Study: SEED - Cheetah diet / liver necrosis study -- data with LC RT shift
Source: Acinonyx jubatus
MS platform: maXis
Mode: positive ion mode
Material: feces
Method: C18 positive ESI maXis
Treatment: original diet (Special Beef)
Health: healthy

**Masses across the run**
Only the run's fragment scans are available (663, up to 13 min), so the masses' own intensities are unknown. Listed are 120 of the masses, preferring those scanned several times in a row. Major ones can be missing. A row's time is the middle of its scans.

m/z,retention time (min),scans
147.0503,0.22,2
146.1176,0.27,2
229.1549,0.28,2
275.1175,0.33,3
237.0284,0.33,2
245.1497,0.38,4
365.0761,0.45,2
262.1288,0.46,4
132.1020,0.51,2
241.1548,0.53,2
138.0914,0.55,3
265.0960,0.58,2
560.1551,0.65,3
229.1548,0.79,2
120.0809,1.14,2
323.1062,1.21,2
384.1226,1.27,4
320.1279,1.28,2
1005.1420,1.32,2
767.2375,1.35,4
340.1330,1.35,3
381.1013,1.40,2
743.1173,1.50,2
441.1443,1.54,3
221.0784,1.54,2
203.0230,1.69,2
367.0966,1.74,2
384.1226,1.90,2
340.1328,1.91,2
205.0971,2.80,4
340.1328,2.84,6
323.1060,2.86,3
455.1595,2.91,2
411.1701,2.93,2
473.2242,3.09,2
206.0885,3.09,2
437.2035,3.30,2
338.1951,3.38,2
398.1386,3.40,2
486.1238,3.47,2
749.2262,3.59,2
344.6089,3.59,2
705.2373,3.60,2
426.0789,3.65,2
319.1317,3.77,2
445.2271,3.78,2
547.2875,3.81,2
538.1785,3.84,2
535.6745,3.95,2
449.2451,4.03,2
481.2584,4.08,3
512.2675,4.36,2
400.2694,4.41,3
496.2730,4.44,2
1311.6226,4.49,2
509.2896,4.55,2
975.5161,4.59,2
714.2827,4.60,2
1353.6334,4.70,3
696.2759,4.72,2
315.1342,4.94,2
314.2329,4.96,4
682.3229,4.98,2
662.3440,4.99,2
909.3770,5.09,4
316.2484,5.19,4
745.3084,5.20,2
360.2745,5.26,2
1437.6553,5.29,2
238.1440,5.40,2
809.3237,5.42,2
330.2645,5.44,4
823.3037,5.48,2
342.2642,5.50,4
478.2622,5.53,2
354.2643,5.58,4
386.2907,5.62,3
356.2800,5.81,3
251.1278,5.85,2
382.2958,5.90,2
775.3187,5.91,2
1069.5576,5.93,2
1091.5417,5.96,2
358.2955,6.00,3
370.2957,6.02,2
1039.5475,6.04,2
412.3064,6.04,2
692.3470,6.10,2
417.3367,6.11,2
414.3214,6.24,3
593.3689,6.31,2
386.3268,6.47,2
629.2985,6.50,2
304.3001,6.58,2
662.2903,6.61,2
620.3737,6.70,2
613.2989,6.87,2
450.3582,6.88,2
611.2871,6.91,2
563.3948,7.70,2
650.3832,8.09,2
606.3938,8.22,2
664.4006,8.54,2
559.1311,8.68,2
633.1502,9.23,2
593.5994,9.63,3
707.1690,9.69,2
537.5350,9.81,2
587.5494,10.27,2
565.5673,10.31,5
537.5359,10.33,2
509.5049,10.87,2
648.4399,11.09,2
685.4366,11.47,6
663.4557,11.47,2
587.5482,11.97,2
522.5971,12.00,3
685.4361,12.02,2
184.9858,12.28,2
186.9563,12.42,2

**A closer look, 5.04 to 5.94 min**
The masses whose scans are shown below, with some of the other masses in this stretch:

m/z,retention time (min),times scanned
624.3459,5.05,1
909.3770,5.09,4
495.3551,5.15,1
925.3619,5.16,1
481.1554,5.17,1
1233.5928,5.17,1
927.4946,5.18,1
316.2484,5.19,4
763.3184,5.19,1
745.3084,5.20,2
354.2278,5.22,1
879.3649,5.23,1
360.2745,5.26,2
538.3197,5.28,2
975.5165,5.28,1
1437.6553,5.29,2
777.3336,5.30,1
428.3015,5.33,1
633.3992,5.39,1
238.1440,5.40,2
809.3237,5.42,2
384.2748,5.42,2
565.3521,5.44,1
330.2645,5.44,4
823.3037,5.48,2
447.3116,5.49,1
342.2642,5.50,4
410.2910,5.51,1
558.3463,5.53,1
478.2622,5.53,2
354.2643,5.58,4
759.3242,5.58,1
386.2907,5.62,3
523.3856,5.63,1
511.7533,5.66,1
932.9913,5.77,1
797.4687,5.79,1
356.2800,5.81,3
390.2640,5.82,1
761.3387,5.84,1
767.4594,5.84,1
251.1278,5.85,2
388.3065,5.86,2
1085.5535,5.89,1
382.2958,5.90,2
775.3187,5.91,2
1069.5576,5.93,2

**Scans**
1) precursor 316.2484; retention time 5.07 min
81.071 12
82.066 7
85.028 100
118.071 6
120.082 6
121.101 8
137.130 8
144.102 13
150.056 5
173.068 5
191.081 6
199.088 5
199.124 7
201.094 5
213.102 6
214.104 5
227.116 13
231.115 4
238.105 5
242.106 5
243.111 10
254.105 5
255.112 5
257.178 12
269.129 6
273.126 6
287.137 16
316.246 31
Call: The ion is C17H34NO4+. (p = 1.00). Likely class: Fatty Acyls.
Peak formulas, by exact mass: 81.071: C6H9+; 82.066: C5H8N+; 85.028: C4H5O2+; 121.101: C9H13+; 144.102: C7H14NO2+; 316.246: C17H34NO4+ (precursor)

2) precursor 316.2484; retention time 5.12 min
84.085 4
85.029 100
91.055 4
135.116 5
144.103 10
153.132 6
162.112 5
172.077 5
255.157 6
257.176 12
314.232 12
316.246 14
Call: Lipid: CAR 10:0 (C17H33NO4, [M+H]+).
Peak formulas, by exact mass: 85.029: C4H5O2+; 162.112: C7H16NO3+; 316.246: C17H34NO4+ (precursor)

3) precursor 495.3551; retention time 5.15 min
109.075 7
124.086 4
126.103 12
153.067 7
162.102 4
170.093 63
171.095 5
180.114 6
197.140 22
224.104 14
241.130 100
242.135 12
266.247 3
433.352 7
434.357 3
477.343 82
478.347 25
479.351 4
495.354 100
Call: C26H47N4O5+; most likely C26H46N4O5 as [M+H]+. No structure assigned. (p = 0.97).
Possible structures for C26H46N4O5 [M+H]+ (probability): 6% CCCCCCCCCCCCCC(O)CC(=O)NCCC(=O)NC(Cc1cncn1C)C(=O)O (in silico); 4% Cn1cncc1CC(NC(=O)CCNC(=O)CCCCCCCCCCCCCCCO)C(=O)O (in silico); 90% other
Peak formulas, by exact mass: 109.075: C6H9N2+; 124.086: C6H10N3+; 126.103: C6H12N3+; 153.067: C7H9N2O2+; 170.093: C7H12N3O2+; 180.114: C9H14N3O+; 197.140: C9H17N4O+; 224.104: C10H14N3O3+; 241.130: C10H17N4O3+; 477.343: C26H45N4O4+ loss of H2O; 495.354: C26H47N4O5+ (precursor)

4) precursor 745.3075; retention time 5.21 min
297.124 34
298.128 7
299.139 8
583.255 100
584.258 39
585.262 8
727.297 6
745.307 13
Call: C39H45N4O11+; most likely C39H44N4O11 as [M+H]+. No structure assigned. (p = 0.92). Likely class: Tetrapyrroles and derivatives.
Peak formulas, by exact mass: 297.124: C17H17N2O3+; 299.139: C17H19N2O3+; 583.255: C33H35N4O6+; 727.297: C39H43N4O10+ loss of H2O; 745.307: C39H45N4O11+ (precursor)

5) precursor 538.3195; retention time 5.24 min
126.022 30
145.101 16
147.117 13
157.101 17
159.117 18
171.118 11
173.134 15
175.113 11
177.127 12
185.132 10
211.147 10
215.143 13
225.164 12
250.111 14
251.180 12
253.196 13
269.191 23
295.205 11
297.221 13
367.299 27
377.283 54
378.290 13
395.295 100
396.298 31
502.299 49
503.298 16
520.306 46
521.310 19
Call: The ion is C29H48NO6S+. (p = 0.91).
Peak formulas, by exact mass: 126.022: C2H8NO3S+; 145.101: C11H13+; 147.117: C11H15+; 157.101: C12H13+; 159.117: C12H15+; 177.127: C12H17O+; 185.132: C14H17+; 215.143: C15H19O+; 225.164: C17H21+; 250.111: C10H20NO4S+; 251.180: C19H23+; 269.191: C19H25O+; 295.205: C21H27O+; 297.221: C21H29O+; 367.299: C26H39O+; 377.283: C27H37O+; 378.290: C27H38O+•; 395.295: C27H39O2+; 502.299: C29H44NO4S+ loss of 2 H2O

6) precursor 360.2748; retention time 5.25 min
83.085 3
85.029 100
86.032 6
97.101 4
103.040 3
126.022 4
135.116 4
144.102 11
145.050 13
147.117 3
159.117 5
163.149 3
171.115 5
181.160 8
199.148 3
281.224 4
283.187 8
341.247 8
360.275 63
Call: acylcarnitine; CAR 12:0;O; C19H37NO5; [M+H]+.
Peak formulas, by exact mass: 85.029: C4H5O2+; 144.102: C7H14NO2+; 145.050: C6H9O4+; 159.117: C12H15+; 360.275: C19H38NO5+ (precursor)

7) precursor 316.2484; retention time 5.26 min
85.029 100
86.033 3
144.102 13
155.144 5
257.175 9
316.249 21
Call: C17H33NO4, seen as [M+H]+: CAR 10:0.
Peak formulas, by exact mass: 85.029: C4H5O2+; 144.102: C7H14NO2+; 155.144: C10H19O+; 257.175: C14H25O4+ loss of C3H9N; 316.249: C17H34NO4+ (precursor)

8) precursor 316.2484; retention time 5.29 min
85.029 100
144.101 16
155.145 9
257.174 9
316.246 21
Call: acylcarnitine; CAR 10:0; C17H33NO4; [M+H]+.
Peak formulas, by exact mass: 85.029: C4H5O2+; 257.174: C14H25O4+ loss of C3H9N; 316.246: C17H34NO4+ (precursor)

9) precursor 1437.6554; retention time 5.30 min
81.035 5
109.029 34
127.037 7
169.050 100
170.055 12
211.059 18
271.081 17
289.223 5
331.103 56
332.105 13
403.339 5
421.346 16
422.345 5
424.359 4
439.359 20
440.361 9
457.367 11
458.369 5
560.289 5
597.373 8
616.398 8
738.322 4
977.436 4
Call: [M+H]+ of C67H104O33. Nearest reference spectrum soyasaponin Ab, CC(=O)OCC1OC(OC2C(O)COC(OC3C(O)C(C)(C)CC4C5=CCC6C7(C)CCC(OC8OC(C(=O)O)C(O)C(O)C8OC8OC(CO)C(O)C(O)C8OC8OC(CO)C(O)C(O)C8O)C(C)(CO)C7CCC6(C)C5(C)CCC43C)C2O)C(OC(C)=O)C(OC(C)=O)C1OC(C)=O; the fit is partial, so an isomer is as likely.

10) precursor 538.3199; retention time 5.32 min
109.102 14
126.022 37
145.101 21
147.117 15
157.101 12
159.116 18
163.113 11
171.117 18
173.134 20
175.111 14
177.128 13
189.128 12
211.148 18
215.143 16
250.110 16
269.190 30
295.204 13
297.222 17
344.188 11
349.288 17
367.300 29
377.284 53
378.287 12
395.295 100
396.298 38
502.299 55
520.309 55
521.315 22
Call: The ion is C29H48NO6S+. (p = 0.91). Likely class: Steroids and steroid derivatives.
Peak formulas, by exact mass: 109.102: C8H13+; 126.022: C2H8NO3S+; 145.101: C11H13+; 147.117: C11H15+; 157.101: C12H13+; 159.116: C12H15+; 163.113: C11H15O+; 171.117: C13H15+; 175.111: C12H15O+; 177.128: C12H17O+; 189.128: C13H17O+; 211.148: C16H19+; 215.143: C15H19O+; 250.110: C10H20NO4S+; 269.190: C19H25O+; 297.222: C21H29O+; 344.188: C17H30NO4S+; 349.288: C26H37+; 367.300: C26H39O+; 377.284: C27H37O+; 395.295: C27H39O2+; 502.299: C29H44NO4S+ loss of 2 H2O; 520.309: C29H46NO5S+ loss of H2O

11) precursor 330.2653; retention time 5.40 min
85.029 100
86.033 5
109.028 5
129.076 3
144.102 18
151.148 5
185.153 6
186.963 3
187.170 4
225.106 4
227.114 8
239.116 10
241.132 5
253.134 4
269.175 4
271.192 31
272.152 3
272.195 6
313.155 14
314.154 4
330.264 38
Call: CAR 11:0, C18H35NO4, [M+H]+; acylcarnitine by its class-specific fragments. The spectrum gives chain length, not branching or attachment site.
Peak formulas, by exact mass: 85.029: C4H5O2+; 109.028: C6H5O2+; 144.102: C7H14NO2+; 151.148: C11H19+; 185.153: C11H21O2+; 271.192: C15H27O4+ loss of C3H9N; 330.264: C18H36NO4+ (precursor)

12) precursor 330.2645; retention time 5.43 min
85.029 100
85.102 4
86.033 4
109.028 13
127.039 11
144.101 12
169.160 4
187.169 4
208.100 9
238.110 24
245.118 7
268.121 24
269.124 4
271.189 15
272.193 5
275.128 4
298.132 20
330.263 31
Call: Fragments are those of a acylcarnitine. Mass fits CAR 11:0, C18H35NO4, as [M+H]+. The spectrum gives chain length, not branching or attachment site.
Peak formulas, by exact mass: 85.029: C4H5O2+; 109.028: C6H5O2+; 127.039: C6H7O3+; 187.169: C11H23O2+; 330.263: C18H36NO4+ (precursor)

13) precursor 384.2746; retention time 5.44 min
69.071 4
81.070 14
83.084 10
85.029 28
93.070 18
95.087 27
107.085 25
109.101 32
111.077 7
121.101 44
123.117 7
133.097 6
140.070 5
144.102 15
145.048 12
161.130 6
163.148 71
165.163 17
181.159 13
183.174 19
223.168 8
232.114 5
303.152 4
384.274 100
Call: The ion is C21H38NO5+. (p = 0.97).
Possible structures for C21H37NO5 [M+H]+ (probability): 14% CCCCCC=CCC=CCC(O)CC(=O)OC(CCC(=O)[O-])[N+](C)(C)C (in silico); 86% other
Peak formulas, by exact mass: 81.070: C6H9+; 85.029: C4H5O2+; 93.070: C7H9+; 107.085: C8H11+; 109.101: C8H13+; 121.101: C9H13+; 123.117: C9H15+; 140.070: C7H10NO2+; 144.102: C7H14NO2+; 163.148: C12H19+; 165.163: C12H21+; 181.159: C12H21O+; 183.174: C12H23O+; 223.168: C14H23O2+; 384.274: C21H38NO5+ (precursor)

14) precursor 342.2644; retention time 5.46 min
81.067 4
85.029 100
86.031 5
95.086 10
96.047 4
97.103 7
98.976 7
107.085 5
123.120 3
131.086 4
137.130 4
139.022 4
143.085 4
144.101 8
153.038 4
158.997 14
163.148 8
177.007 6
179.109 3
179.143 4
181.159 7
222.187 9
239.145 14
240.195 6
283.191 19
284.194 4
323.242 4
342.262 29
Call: CAR 12:1, C19H35NO4, [M+H]+; acylcarnitine by its class-specific fragments.
Peak formulas, by exact mass: 85.029: C4H5O2+; 95.086: C7H11+; 107.085: C8H11+; 143.085: C11H11+; 163.148: C12H19+; 179.143: C12H19O+; 181.159: C12H21O+; 240.195: C14H26NO2+; 283.191: C16H27O4+ loss of C3H9N; 342.262: C19H36NO4+ (precursor)

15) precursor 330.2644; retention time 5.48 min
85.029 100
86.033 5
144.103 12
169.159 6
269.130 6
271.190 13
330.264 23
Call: Level 3: CAR 11:0 | C18H35NO4 | [M+H]+.
Peak formulas, by exact mass: 85.029: C4H5O2+; 144.103: C7H14NO2+; 169.159: C11H21O+; 271.190: C15H27O4+ loss of C3H9N; 330.264: C18H36NO4+ (precursor)

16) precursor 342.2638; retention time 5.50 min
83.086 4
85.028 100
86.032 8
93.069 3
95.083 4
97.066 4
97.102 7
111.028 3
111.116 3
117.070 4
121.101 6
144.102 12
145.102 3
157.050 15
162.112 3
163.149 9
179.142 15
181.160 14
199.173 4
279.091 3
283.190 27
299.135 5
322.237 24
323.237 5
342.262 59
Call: Lipid: CAR 12:1 (C19H35NO4, [M+H]+).
Peak formulas, by exact mass: 85.028: C4H5O2+; 97.102: C7H13+; 121.101: C9H13+; 144.102: C7H14NO2+; 157.050: C7H9O4+; 163.149: C12H19+; 179.142: C12H19O+; 283.190: C16H27O4+ loss of C3H9N; 342.262: C19H36NO4+ (precursor)

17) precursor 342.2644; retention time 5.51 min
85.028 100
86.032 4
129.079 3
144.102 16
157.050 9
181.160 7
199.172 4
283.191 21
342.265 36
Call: Lipid: CAR 12:1 (C19H35NO4, [M+H]+).
Peak formulas, by exact mass: 85.028: C4H5O2+; 144.102: C7H14NO2+; 157.050: C7H9O4+; 283.191: C16H27O4+ loss of C3H9N; 342.265: C19H36NO4+ (precursor)

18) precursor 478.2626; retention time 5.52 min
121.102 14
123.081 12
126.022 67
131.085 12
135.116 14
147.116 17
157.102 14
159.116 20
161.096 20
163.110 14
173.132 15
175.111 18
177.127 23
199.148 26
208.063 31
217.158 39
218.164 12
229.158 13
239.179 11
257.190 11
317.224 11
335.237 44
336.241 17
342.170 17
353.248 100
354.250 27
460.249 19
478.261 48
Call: C26H40NO5S+; most likely C26H39NO5S as [M+H]+. No structure assigned. (p = 0.91). Likely class: Steroids and steroid derivatives.
Possible structures (probability): 17% CC(CCC(=O)NCCS(=O)(=O)O)C1CCC2C3C=CC4=CC(=O)CCC4(C)C3CCC12C as [M+H]+ (in silico); 6% CC(CCC(=O)NCCS(=O)(=O)O)C1CCC2C3C(O)CC4=CC(=O)CCC4(C)C3CCC12C as [M+H-H2O]+; 77% other
Peak formulas, by exact mass: 121.102: C9H13+; 123.081: C8H11O+; 126.022: C2H8NO3S+; 131.085: C10H11+; 135.116: C10H15+; 159.116: C12H15+; 161.096: C11H13O+; 173.132: C13H17+; 175.111: C12H15O+; 177.127: C12H17O+; 199.148: C15H19+; 208.063: C7H14NO4S+; 217.158: C15H21O+; 229.158: C16H21O+; 239.179: C18H23+; 257.190: C18H25O+; 335.237: C24H31O+; 342.170: C20H24NO4+; 353.248: C24H33O2+; 478.261: C26H40NO5S+ (precursor)

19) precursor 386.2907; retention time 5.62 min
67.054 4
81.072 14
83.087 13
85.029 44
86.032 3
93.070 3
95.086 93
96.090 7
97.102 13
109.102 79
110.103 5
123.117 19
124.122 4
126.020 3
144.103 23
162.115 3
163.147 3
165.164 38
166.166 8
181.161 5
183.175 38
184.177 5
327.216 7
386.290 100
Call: Fragments are those of a acylcarnitine. Mass fits CAR 14:1;O, C21H39NO5, as [M+H]+.
Peak formulas, by exact mass: 67.054: C5H7+; 85.029: C4H5O2+; 95.086: C7H11+; 109.102: C8H13+; 123.117: C9H15+; 165.164: C12H21+; 183.175: C12H23O+; 327.216: C18H31O5+ loss of C3H9N; 386.290: C21H40NO5+ (precursor)

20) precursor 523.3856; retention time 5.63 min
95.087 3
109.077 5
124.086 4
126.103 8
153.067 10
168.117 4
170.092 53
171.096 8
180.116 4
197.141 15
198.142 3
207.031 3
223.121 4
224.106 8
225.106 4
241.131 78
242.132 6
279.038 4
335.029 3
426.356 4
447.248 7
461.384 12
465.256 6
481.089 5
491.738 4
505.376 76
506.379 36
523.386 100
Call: C28H51N4O5+; most likely C28H50N4O5 as [M+H]+. No structure assigned. (p = 0.90).
Possible structures for C28H50N4O5 [M+H]+ (probability): 22% CCCCCCC(O)CCCCCCCCCCC(=O)NCCC(=O)NC(Cc1cncn1C)C(=O)O (in silico); 78% other
Peak formulas, by exact mass: 95.087: C7H11+; 126.103: C6H12N3+; 170.092: C7H12N3O2+; 224.106: C13H12N4+•; 241.131: C12H19NO4+•; 461.384: C27H49N4O2+ loss of CH2O3; 505.376: C28H49N4O4+ loss of H2O; 523.386: C28H51N4O5+ (precursor)

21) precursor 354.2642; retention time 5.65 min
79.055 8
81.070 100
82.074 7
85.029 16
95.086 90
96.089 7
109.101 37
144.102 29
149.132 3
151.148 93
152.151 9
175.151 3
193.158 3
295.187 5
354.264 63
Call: The ion is C20H36NO4+. (p = 0.99).
Peak formulas, by exact mass: 79.055: C6H7+; 81.070: C6H9+; 85.029: C4H5O2+; 95.086: C7H11+; 109.101: C8H13+; 144.102: C7H14NO2+; 151.148: C11H19+; 354.264: C20H36NO4+ (precursor)

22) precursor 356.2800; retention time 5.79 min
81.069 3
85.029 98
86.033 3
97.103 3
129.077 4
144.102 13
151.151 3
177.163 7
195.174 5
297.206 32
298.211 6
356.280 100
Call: Fragments are those of a acylcarnitine. Mass fits CAR 13:1, C20H37NO4, as [M+H]+.
Peak formulas, by exact mass: 85.029: C4H5O2+; 144.102: C7H14NO2+; 177.163: C13H21+; 195.174: C13H23O+; 297.206: C17H29O4+ loss of C3H9N; 356.280: C20H38NO4+ (precursor)

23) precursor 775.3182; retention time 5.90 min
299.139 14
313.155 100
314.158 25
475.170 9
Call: C40H47N4O12+; most likely C40H46N4O12 as [M+H]+. No structure assigned. (p = 0.97). Likely class: Tetrapyrroles and derivatives.
Peak formulas, by exact mass: 299.139: C17H19N2O3+; 313.155: C18H21N2O3+; 475.170: C23H27N2O9+

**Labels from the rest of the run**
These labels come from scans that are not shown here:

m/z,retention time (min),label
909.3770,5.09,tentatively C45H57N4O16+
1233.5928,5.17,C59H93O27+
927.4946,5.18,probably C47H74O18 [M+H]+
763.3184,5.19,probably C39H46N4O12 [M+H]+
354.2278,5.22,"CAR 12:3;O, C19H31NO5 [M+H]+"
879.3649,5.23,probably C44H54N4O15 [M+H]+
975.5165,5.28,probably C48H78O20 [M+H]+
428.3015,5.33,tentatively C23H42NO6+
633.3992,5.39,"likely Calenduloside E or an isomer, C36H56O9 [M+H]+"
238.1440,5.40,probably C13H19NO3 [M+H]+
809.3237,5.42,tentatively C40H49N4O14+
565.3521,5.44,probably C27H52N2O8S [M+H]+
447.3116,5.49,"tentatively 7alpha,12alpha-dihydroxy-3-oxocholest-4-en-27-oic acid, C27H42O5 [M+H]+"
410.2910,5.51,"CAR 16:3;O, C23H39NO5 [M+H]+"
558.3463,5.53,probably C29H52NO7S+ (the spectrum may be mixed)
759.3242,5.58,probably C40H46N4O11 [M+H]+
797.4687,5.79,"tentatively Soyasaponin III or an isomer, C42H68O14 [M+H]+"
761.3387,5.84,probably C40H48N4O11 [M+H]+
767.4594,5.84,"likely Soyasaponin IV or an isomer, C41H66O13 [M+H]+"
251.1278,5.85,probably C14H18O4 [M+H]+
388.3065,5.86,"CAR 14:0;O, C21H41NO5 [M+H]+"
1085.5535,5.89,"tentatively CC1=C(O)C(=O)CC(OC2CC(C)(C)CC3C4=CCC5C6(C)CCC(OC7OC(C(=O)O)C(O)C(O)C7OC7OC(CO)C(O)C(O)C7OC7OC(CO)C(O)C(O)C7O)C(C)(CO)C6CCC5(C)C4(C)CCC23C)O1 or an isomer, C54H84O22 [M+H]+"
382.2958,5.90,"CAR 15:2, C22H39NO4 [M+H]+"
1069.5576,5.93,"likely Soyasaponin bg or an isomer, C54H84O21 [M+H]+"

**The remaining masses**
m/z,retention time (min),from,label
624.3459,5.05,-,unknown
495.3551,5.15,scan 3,probably C26H46N4O5 [M+H]+
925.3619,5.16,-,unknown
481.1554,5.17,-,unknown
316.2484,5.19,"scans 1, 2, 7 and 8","CAR 10:0, C17H33NO4 [M+H]+"
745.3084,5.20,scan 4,probably C39H44N4O11 [M+H]+
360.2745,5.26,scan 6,"CAR 12:0;O, C19H37NO5 [M+H]+"
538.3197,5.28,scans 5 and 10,C29H48NO6S+
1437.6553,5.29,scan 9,"tentatively soyasaponin Ab or an isomer, C67H104O33 [M+H]+"
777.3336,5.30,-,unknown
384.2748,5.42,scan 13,C21H38NO5+
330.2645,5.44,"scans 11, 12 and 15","CAR 11:0, C18H35NO4 [M+H]+"
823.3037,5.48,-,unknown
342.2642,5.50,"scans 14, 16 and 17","CAR 12:1, C19H35NO4 [M+H]+"
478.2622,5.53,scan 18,probably C26H39NO5S [M+H]+
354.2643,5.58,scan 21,C20H36NO4+
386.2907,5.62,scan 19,"CAR 14:1;O, C21H39NO5 [M+H]+"
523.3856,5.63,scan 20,probably C28H50N4O5 [M+H]+
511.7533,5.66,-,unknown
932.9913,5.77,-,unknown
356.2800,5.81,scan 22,"CAR 13:1, C20H37NO4 [M+H]+"
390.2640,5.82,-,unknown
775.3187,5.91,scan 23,probably C40H46N4O12 [M+H]+